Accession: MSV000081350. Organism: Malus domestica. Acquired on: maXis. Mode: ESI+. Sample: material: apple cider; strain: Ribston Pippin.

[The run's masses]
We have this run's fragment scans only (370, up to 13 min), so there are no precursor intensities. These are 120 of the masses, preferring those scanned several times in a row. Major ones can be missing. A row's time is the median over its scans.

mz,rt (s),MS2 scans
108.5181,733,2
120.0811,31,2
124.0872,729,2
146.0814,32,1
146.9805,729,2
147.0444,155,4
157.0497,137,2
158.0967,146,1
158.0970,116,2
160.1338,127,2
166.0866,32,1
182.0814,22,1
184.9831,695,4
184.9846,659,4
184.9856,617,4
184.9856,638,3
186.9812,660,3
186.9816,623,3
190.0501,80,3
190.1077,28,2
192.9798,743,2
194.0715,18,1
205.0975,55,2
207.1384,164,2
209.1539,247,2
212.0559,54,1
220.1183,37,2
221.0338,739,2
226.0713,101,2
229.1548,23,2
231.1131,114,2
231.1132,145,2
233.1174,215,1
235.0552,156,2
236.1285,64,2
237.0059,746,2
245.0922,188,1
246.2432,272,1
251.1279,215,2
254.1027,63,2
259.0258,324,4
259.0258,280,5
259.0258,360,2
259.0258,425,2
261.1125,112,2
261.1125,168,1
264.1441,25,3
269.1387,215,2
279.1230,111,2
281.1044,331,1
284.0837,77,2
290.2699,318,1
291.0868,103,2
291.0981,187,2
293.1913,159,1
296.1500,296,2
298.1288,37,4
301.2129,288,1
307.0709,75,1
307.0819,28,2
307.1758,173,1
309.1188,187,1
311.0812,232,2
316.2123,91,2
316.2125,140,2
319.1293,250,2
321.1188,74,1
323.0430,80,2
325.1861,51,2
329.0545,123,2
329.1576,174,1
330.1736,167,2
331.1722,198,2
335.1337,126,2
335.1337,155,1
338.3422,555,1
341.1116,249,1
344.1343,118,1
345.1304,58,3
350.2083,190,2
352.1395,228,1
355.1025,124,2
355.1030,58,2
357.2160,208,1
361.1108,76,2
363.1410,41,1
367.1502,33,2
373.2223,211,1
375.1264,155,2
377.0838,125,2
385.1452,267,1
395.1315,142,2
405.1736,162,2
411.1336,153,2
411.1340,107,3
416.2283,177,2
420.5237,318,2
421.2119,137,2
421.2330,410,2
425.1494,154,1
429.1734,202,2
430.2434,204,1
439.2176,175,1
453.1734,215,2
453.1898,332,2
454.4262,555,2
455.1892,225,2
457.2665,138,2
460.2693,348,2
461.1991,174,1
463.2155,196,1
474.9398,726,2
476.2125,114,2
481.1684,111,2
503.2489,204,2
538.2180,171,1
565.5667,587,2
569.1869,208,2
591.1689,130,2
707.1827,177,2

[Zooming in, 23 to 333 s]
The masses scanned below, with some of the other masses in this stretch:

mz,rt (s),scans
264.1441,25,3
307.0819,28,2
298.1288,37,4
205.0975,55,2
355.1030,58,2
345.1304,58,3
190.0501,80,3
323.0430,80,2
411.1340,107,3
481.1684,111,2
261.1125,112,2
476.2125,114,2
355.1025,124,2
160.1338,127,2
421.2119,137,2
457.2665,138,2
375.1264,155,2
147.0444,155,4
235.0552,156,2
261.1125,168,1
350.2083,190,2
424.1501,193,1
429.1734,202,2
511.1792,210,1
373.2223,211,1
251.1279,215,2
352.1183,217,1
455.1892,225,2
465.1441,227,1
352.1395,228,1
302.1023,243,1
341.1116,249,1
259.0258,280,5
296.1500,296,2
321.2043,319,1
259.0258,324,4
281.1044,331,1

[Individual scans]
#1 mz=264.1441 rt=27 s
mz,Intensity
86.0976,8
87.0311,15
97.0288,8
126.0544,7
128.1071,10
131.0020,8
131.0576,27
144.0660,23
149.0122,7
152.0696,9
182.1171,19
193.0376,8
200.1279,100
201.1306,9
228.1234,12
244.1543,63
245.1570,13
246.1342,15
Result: Likely formula C11H21NO6 ([M+H]+, ion C11H22NO6+). Class: Carboxylic acids and derivatives. This scan alone may not settle the call.
Candidates for C11H21NO6 [M+H]+, with the chance of each: 17% CC(C)CC(NCC(=O)C(O)C(O)CO)C(=O)O; 15% CC(C)CC(NCC1(O)OCC(O)C1O)C(=O)O (in silico); 68% something else

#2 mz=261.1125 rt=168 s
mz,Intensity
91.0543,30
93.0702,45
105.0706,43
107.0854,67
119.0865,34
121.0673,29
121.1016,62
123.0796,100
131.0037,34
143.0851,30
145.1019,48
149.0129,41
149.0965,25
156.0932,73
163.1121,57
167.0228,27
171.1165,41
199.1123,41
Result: The ion is C15H17O4+.

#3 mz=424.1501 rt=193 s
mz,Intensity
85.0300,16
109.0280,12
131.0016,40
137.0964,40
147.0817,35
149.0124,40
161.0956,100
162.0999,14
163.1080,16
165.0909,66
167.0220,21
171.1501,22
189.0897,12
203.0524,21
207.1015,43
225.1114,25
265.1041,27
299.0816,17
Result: By mass alone: 171.1501 C9H19N2O+, 163.1080 C6H15N2O3+, 137.0964 C9H13O+.

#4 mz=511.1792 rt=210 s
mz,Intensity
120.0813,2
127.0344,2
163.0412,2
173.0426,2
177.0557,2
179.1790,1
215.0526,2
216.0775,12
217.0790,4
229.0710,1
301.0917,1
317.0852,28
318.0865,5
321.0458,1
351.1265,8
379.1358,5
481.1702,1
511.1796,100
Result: Likely formula C22H32O12 ([M+Na]+, ion C22H32NaO12+). Class: Organooxygen compounds.

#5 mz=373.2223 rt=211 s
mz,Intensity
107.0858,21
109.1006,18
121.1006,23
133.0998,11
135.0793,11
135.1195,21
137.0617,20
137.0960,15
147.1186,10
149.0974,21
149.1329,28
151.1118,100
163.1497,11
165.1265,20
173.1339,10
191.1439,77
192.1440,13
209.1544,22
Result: By mass alone: 149.1329 C11H17+, 107.0858 C8H11+.

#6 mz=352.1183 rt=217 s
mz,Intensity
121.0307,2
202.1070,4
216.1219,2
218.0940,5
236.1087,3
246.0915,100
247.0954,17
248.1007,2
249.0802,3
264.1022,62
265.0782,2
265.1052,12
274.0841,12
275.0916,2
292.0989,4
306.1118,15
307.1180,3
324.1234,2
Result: Peaks explained: 264.1022 C17H14NO2+, 246.0915 C17H12NO+. Likely formula C20H17NO5 ([M+H]+, ion C20H18NO5+).

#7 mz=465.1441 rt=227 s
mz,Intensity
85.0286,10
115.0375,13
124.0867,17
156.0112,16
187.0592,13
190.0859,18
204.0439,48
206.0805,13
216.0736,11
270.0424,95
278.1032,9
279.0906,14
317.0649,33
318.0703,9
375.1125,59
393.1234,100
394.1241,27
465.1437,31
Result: By mass alone: 124.0867 C6H10N3+, 85.0286 C4H5O2+.

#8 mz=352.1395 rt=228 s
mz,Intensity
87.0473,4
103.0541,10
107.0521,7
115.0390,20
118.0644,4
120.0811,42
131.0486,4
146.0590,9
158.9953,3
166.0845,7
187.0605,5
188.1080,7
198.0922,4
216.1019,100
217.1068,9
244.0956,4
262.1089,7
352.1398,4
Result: Likely formula C17H21NO7 ([M+H]+, ion C17H22NO7+). Class: Carboxylic acids and derivatives.

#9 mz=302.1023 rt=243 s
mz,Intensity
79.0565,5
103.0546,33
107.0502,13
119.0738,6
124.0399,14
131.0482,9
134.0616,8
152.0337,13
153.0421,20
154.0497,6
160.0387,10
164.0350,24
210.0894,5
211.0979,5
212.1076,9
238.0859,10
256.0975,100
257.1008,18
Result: Likely formula C16H15NO5 ([M+H]+, ion C16H16NO5+). Class: Carboxylic acids and derivatives.
Candidates for C16H15NO5 [M+H]+, with the chance of each: 14% O=C(O)c1ccc(O)c(NC(Cc2ccccc2)C(=O)O)c1; 86% something else

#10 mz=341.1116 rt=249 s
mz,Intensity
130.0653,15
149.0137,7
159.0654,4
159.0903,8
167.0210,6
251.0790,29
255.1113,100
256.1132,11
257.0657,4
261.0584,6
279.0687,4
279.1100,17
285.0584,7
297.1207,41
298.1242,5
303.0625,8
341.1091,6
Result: Fragment formulas: 297.1207 C15H18N2NaO3+, 279.1100 C15H16N2NaO2+, 255.1113 C13H16N2NaO2+, 251.0790 C13H12N2NaO2+, 159.0903 C8H12N2Na+, 130.0653 C9H8N+. Likely formula C16H18N2O5 ([M+Na]+, ion C16H18N2NaO5+). Class: Carboxylic acids and derivatives.
Candidates for C16H18N2O5 [M+Na]+, with the chance of each: 22% CCOC(=O)C(Cc1c[nH]c2ccccc12)NC(=O)CC(=O)O (in silico); 78% something else

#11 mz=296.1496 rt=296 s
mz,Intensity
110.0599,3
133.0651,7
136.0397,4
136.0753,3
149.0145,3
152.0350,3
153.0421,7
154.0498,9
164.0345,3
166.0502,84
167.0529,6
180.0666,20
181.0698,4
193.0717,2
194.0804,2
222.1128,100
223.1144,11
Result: Assigned ions: 222.1128 C12H16NO3+, 180.0666 C9H10NO3+, 166.0502 C8H8NO3+, 154.0498 C7H8NO3+, 133.0651 C9H9O+. Likely formula C15H21NO5 ([M+H]+, ion C15H22NO5+). Class: Carboxylic acids and derivatives.

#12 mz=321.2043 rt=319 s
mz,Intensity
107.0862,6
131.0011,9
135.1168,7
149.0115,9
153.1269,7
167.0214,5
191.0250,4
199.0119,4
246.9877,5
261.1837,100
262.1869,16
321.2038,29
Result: Likely formula C17H30O4 ([M+Na]+, ion C17H30NaO4+).

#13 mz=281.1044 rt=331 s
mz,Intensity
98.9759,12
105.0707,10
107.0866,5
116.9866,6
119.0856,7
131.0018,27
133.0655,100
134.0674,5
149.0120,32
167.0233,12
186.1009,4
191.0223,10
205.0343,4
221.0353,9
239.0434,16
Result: By mass alone: 119.0856 C9H11+, 105.0707 C8H9+.

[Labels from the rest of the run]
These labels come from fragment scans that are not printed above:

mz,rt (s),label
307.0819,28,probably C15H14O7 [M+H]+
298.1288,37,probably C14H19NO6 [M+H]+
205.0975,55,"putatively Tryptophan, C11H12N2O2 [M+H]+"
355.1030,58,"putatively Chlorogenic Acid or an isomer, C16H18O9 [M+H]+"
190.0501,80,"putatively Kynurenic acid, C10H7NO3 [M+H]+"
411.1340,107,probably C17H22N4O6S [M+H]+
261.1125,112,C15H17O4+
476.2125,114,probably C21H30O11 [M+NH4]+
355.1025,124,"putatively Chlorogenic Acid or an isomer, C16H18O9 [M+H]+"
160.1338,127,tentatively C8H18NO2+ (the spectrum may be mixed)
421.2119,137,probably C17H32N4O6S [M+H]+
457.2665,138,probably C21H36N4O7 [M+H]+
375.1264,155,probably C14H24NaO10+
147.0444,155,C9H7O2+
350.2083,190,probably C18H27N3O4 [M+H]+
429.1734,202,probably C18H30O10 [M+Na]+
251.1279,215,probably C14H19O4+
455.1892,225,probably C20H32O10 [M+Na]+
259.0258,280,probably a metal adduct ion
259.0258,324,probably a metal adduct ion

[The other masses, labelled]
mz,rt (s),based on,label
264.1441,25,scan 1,probably C11H21NO6 [M+H]+
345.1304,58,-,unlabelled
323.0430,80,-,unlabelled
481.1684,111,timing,probably [M+Na]+ of the molecule that gives 476.2125 (C21H30O11)
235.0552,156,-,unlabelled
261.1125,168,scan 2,C15H17O4+
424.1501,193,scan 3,unlabelled
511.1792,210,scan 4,probably C22H32O12 [M+Na]+
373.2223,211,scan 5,unlabelled
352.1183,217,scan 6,probably C20H17NO5 [M+H]+
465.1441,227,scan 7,unlabelled
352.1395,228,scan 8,probably C17H21NO7 [M+H]+
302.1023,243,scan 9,probably C16H15NO5 [M+H]+
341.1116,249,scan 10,probably C16H18N2O5 [M+Na]+
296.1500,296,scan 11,probably C15H21NO5 [M+H]+
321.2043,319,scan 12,probably C17H30O4 [M+Na]+
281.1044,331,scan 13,unlabelled

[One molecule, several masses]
- At 114 s, 2 masses probably come from one molecule, C21H30O11: 476.2125 [M+NH4]+ and 481.1684 [M+Na]+.